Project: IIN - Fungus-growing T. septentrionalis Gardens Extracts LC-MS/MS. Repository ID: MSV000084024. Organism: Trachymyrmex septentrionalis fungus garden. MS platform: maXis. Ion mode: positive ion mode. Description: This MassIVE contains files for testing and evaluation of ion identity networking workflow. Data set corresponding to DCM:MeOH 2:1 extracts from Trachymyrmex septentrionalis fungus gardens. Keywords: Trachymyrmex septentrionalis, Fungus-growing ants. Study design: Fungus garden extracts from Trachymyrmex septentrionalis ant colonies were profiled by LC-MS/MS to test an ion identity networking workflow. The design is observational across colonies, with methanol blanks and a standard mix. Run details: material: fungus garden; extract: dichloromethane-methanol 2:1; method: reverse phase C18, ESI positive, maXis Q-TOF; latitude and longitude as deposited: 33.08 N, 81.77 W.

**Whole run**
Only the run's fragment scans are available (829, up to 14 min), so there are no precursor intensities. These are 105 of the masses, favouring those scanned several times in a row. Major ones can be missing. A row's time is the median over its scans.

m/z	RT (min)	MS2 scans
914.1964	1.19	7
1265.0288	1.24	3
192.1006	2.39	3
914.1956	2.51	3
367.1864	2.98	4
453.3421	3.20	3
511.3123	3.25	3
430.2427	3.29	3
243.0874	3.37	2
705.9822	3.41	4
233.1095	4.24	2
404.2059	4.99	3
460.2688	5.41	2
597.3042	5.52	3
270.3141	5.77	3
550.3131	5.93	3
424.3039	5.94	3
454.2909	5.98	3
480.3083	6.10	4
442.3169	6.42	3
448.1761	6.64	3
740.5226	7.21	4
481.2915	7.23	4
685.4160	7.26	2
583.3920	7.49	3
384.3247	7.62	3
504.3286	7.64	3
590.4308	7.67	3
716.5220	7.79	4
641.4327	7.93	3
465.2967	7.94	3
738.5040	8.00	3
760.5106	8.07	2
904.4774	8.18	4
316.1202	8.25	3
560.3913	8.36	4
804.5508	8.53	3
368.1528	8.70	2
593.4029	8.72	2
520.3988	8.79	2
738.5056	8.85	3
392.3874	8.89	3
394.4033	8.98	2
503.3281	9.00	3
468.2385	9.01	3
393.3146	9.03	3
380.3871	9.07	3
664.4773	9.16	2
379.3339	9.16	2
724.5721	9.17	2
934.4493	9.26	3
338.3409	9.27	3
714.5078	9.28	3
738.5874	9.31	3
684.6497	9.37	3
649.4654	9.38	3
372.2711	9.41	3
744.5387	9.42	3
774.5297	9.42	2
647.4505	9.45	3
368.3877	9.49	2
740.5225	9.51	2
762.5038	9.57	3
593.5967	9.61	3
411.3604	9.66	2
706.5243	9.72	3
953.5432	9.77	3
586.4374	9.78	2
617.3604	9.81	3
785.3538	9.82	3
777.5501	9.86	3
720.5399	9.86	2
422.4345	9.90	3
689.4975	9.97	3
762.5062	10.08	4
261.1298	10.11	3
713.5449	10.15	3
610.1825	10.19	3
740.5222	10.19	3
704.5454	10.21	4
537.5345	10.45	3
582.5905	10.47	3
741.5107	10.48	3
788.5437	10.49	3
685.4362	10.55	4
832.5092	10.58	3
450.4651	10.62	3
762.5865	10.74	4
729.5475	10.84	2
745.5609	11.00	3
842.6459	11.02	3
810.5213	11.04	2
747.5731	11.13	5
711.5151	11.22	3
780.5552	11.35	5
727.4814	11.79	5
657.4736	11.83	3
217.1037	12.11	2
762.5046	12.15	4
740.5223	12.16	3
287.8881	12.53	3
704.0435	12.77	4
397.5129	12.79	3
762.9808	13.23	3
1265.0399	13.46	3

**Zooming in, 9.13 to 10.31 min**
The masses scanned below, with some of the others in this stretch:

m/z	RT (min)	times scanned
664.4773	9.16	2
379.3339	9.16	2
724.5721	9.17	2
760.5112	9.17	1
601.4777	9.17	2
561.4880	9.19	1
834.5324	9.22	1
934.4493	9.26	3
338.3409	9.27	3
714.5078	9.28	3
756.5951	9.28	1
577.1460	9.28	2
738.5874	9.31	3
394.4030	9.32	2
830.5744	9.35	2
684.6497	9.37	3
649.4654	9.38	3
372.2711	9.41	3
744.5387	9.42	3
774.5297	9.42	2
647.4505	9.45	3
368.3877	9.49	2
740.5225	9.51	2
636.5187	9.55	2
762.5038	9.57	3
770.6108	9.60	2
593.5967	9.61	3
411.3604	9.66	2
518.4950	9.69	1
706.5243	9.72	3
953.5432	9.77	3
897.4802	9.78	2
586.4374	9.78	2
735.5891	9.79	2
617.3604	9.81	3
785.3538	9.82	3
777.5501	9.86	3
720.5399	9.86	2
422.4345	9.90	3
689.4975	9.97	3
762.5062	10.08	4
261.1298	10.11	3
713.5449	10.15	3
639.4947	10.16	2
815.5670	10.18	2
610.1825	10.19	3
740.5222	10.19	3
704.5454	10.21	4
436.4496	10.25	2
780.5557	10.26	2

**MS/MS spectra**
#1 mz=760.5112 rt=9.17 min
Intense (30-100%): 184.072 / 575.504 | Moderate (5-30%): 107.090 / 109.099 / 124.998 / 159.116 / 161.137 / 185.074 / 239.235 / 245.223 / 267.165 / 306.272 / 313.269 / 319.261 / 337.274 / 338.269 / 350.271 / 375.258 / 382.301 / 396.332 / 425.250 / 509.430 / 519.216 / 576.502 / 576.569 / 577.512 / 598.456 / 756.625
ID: Lipid: PS 34:2 (C40H74NO10P, [M+H]+).
Assigned peaks: 576.569: C38H74NO2+ loss of C2HO8P | 575.504: C37H67O4+ loss of C3H8NO6P | 509.430: C28H62O5P+ | 425.250: C23H37O7+ | 350.271: C21H36NO3+ | 338.269: C20H36NO3+ | 337.274: C21H37O3+ | 319.261: C21H35O2+ | 239.235: C16H31O+ | 159.116: C12H15+

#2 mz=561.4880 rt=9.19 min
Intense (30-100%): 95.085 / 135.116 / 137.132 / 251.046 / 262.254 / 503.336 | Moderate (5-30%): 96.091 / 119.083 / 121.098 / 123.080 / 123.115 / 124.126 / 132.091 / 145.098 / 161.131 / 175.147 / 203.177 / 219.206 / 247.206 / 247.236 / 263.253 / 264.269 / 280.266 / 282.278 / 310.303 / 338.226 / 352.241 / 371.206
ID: Tentative composition C36H65O4+. Some main peaks are unassigned, so the spectrum may be mixed.

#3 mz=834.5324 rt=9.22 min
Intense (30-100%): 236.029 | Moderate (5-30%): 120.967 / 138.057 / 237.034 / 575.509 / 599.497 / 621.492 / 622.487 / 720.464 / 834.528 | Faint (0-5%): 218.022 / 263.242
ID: Likely formula C44H78NO10P ([M+Na]+, ion C44H78NNaO10P+). Estimated probability 0.70.
Assigned peaks: 834.528: C44H78NNaO10P+ precursor | 236.029: C5H12NNaO6P+ | 120.967: C2H2O4P+

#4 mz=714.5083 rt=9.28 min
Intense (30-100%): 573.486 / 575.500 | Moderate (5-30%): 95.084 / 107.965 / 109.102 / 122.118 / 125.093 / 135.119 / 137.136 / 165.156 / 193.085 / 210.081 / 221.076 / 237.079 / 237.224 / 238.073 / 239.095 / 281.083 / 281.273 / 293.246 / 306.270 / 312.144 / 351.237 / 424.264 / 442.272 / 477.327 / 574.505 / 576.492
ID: PE 34:3, C39H72NO8P, [M+H]+; phosphatidylethanolamine by its class-specific fragments. Sum composition; the individual chains are not resolved.
Assigned peaks: 573.486: C37H65O4+ loss of C2H8NO4P | 442.272: C23H41NO5P+ | 424.264: C23H39NO4P+ | 293.246: C19H33O2+ | 193.085: C11H13O3+ | 109.102: C8H13+

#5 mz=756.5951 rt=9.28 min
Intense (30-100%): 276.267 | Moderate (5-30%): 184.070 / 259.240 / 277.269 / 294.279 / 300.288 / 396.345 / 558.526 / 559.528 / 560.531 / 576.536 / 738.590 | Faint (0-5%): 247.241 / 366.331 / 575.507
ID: Likely formula C43H81NO9 ([M+H]+, ion C43H82NO9+). Estimated probability 0.98. Class: Sphingolipids.
Assigned peaks: 738.590: C43H80NO8+ loss of H2O | 576.536: C37H70NO3+ loss of C6H12O6 | 558.526: C37H68NO2+ loss of C6H14O7 | 396.345: C24H46NO3+ | 300.288: C18H38NO2+ | 294.279: C19H36NO+ | 276.267: C19H34N+ | 259.240: C19H31+ | 247.241: C18H31+

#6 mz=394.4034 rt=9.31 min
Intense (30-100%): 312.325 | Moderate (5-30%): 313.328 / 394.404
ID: Likely formula C26H51NO ([M+H]+, ion C26H52NO+). Estimated probability 0.94. Class: Fatty Acyls.
Candidates for C26H51NO [M+H]+, with the chance of each: 17% CCCCCCCCCCCCCCCCCCCC(=O)NC1CCCCC1 (in silico) | 83% something else
Assigned peaks: 394.404: C26H52NO+ precursor | 312.325: C20H42NO+ loss of C6H10

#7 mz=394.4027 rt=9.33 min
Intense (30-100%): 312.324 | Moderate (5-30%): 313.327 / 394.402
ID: Likely formula C26H51NO ([M+H]+, ion C26H52NO+). Estimated probability 0.94. Class: Fatty Acyls.
Candidates for C26H51NO [M+H]+, with the chance of each: 17% CCCCCCCCCCCCCCCCCCCC(=O)NC1CCCCC1 (in silico) | 83% something else
Assigned peaks: 394.402: C26H52NO+ precursor | 312.324: C20H42NO+ loss of C6H10

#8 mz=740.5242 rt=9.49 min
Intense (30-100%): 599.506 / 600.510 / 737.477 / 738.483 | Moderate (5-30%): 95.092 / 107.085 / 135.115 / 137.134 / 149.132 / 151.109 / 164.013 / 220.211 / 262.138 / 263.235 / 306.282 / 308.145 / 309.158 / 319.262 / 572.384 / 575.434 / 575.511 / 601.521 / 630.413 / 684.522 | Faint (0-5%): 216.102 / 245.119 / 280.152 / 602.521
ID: phosphatidylethanolamine; PE 36:4; C41H74NO8P; [M+H]+. Only the total of carbons and double bonds is known.
Assigned peaks: 630.413: C33H61NO8P+ loss of C8H14 | 601.521: C39H69O4+ loss of C2H6NO4P | 599.506: C39H67O4+ loss of C2H8NO4P | 319.262: C21H35O2+ | 308.145: C23H18N+ | 280.152: C15H22NO4+ | 263.235: C18H31O+ | 245.119: C15H17O3+ | 216.102: C13H14NO2+ | 149.132: C11H17+ | 107.085: C8H11+

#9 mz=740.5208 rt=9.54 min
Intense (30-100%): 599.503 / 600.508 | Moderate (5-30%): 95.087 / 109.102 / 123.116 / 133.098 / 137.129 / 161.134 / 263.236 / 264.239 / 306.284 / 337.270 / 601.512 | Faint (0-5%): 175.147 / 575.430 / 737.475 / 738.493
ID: Fragments are those of a phosphatidylethanolamine. Mass fits PE 36:4, C41H74NO8P, as [M+H]+.
Assigned peaks: 599.503: C39H67O4+ loss of C2H8NO4P | 263.236: C18H31O+ | 175.147: C13H19+ | 161.134: C12H17+ | 123.116: C9H15+ | 109.102: C8H13+

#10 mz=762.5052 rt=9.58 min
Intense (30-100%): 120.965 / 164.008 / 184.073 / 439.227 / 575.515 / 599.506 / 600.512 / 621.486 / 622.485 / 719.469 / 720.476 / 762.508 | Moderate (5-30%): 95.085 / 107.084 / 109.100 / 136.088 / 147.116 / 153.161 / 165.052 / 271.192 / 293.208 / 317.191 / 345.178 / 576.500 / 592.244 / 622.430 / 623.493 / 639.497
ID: Comes out with scan 8, and the two masses fit one molecule, C41H74NO8P, as [M+H]+ there and [M+Na]+ here. That would make the ion C41H74NNaO8P+.
Assigned peaks: 762.508: C41H74NNaO8P+ precursor | 599.506: C39H67O4+ loss of C2H7NNaO4P | 293.208: C16H30NaO3+ | 271.192: C15H27O4+ | 165.052: C7H10NaO3+ | 164.008: C2H8NNaO4P+ | 147.116: C11H15+ | 95.085: C7H11+

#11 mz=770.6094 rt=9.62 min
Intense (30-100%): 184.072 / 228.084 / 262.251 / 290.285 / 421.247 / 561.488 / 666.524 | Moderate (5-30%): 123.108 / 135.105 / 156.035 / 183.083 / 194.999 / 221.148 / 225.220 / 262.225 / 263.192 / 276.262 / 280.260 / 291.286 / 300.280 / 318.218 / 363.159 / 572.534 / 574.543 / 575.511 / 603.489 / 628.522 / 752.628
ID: ether phosphatidylcholine; PC O-36:3; C44H84NO7P; [M+H]+.
Assigned peaks: 561.488: C36H65O4+ | 421.247: C24H38O4P+ | 318.218: C16H33NO3P+ | 290.285: C20H36N+ | 262.251: C18H32N+ | 225.220: C15H29O+ | 184.072: C5H15NO4P+

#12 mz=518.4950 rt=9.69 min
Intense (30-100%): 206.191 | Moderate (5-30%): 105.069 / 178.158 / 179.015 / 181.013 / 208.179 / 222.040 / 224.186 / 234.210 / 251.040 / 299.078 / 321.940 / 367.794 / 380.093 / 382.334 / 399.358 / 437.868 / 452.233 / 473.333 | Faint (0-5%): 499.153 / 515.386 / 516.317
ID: Tentative composition C34H64NO2+. A better scan would help confirm this. Estimated probability 0.79.
Assigned peaks: 206.191: C14H24N+ | 178.158: C12H20N+ | 105.069: C8H9+

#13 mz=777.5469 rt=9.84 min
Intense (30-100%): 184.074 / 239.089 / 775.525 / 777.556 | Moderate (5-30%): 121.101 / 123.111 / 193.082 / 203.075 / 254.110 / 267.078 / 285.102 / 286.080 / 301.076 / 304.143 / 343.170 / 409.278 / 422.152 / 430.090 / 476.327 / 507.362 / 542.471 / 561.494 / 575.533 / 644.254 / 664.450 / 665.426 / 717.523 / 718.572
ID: Mass differences fit C2H4O2 to 717.523. Fragments with one fitting formula: 121.101 C9H13+.

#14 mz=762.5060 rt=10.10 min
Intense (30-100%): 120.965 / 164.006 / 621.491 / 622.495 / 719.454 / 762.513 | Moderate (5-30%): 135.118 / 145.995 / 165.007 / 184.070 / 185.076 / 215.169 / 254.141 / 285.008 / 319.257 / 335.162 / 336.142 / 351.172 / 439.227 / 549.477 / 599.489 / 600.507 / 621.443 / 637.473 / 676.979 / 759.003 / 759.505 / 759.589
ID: Formula only (level 4): ion C43H73NO8P+; adduct uncertain.
Assigned peaks: 762.513: C43H73NO8P+ precursor | 637.473: C41H66O3P+ loss of C2H7NO5 | 622.495: C37H69NO4P+ loss of C6H4O4 | 621.491: C41H65O4+ loss of C2H8NO4P | 621.443: C40H62O3P+ | 439.227: C23H36O6P+

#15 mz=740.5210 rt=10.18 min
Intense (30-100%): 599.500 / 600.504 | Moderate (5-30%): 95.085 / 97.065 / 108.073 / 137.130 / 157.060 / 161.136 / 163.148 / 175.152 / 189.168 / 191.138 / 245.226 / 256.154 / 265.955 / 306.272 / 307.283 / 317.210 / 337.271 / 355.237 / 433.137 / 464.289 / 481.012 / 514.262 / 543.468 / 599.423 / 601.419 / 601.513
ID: Fragments are those of a phosphatidylethanolamine. Mass fits PE 36:4, C41H74NO8P, as [M+H]+.
Assigned peaks: 601.419: C33H62O7P+ loss of C8H13NO | 599.500: C39H67O4+ loss of C2H8NO4P | 355.237: C20H36O3P+ | 337.271: C21H37O3+ | 317.210: C20H29O3+ | 256.154: C13H22NO4+ | 245.226: C18H29+ | 163.148: C12H19+ | 97.065: C6H9O+ | 95.085: C7H11+

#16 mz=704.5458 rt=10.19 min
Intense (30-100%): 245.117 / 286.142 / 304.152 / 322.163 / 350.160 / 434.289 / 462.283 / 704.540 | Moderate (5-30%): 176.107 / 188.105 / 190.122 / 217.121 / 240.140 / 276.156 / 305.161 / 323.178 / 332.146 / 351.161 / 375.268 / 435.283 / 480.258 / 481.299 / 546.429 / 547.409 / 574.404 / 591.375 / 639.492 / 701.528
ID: Formula candidates: C42H74NO7+, score 0.49.

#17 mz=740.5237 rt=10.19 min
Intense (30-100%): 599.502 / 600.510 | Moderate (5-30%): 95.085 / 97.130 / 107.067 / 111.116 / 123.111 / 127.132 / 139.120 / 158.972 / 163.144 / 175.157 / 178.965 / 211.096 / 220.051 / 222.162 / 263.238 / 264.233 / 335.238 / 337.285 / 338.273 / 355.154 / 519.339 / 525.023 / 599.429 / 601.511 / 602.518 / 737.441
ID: PE 36:4, C41H74NO8P, [M+H]+; phosphatidylethanolamine by its class-specific fragments.
Assigned peaks: 600.510: C35H71NO4P+ loss of C6H4O4 | 599.502: C39H67O4+ loss of C2H8NO4P | 337.285: C18H42O3P+ | 335.238: C24H31O+ | 264.233: C17H30NO+ | 263.238: C18H31O+ | 211.096: C11H15O4+ | 111.116: C8H15+ | 95.085: C7H11+

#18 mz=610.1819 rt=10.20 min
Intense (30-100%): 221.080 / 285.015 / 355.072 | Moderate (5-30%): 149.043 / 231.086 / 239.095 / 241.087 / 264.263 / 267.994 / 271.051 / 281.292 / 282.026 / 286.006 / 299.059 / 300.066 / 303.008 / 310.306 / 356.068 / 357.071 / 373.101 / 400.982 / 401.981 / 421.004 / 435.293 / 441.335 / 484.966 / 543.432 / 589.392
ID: Reads as siloxane background ion. A better scan would help confirm this. Estimated probability 0.93.

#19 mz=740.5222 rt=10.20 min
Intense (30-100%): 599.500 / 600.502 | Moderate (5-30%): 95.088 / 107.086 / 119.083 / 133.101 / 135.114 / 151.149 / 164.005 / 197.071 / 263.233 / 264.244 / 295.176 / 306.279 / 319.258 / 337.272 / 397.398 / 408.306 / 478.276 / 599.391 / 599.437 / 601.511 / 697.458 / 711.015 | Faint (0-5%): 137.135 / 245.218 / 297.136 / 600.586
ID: PE 36:4, C41H74NO8P, [M+H]+; phosphatidylethanolamine by its class-specific fragments.
Assigned peaks: 599.500: C39H67O4+ loss of C2H8NO4P | 337.272: C21H37O3+ | 306.279: C20H36NO+ | 151.149: C11H19+ | 133.101: C10H13+ | 107.086: C8H11+

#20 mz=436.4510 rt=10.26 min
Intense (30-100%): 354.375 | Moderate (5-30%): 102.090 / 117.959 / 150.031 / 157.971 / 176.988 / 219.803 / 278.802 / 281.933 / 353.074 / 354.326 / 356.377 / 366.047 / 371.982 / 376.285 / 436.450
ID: Tentative composition C29H58NO+. Estimated probability 0.81.
Assigned peaks: 436.450: C29H58NO+ precursor | 354.375: C23H48NO+ loss of C6H10 | 102.090: C5H12NO+

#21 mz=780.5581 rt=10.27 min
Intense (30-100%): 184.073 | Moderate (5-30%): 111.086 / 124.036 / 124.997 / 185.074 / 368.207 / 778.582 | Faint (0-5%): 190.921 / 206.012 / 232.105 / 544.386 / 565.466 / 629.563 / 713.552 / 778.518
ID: Likely the lipid PC 36:5 (C44H78NO8P, [M+H]+). Estimated probability 0.75.
Assigned peaks: 713.552: C41H78O7P+ loss of C3HNO | 184.073: C5H15NO4P+

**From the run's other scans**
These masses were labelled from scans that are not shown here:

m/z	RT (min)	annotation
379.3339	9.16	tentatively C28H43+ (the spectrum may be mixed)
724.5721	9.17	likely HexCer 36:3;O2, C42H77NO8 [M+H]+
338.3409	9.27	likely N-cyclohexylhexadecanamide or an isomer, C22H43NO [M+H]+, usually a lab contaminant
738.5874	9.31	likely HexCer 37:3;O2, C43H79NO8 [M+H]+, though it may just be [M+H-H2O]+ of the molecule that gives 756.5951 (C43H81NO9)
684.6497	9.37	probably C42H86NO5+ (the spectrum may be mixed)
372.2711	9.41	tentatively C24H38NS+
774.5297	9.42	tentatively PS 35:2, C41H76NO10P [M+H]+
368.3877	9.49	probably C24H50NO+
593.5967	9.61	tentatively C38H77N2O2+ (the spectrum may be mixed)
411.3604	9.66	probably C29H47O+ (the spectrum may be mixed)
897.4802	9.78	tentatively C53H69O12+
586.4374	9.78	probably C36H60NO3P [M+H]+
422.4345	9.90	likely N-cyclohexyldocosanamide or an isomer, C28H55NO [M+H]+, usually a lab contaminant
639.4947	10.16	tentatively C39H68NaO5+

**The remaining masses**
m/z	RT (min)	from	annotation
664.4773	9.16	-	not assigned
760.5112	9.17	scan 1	PS 34:2, C40H74NO10P [M+H]+
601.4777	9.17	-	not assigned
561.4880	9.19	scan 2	tentatively C36H65O4+ (the spectrum may be mixed)
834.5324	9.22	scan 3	probably C44H78NO10P [M+Na]+
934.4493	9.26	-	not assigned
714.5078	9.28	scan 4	PE 34:3, C39H72NO8P [M+H]+
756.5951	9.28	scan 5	probably C43H81NO9 [M+H]+
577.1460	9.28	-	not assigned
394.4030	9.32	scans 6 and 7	probably C26H51NO [M+H]+
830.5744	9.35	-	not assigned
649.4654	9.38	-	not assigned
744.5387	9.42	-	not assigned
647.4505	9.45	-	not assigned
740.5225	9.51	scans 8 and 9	PE 36:4, C41H74NO8P [M+H]+
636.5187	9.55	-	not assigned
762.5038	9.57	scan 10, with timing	probably [M+Na]+ of the molecule that gives 740.5225 (PE 36:4)
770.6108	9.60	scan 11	PC O-36:3, C44H84NO7P [M+H]+
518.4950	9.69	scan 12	tentatively C34H64NO2+
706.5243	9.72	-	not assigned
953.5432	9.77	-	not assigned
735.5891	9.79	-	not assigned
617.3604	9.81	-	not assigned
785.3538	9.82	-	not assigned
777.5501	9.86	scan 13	not assigned
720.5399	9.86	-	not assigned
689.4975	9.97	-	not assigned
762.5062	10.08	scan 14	C43H73NO8P+
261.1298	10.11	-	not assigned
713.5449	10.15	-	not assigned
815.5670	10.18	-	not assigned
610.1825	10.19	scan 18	probably a siloxane background ion
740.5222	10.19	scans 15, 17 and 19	PE 36:4, C41H74NO8P [M+H]+
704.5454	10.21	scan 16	not assigned
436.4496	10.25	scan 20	tentatively C29H58NO+
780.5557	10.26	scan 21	likely PC 36:5, C44H78NO8P [M+H]+

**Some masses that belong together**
- At 9.51 min, 2 masses probably come from one molecule, PE 36:4 (C41H74NO8P): 740.5225 [M+H]+ and 762.5038 [M+Na]+.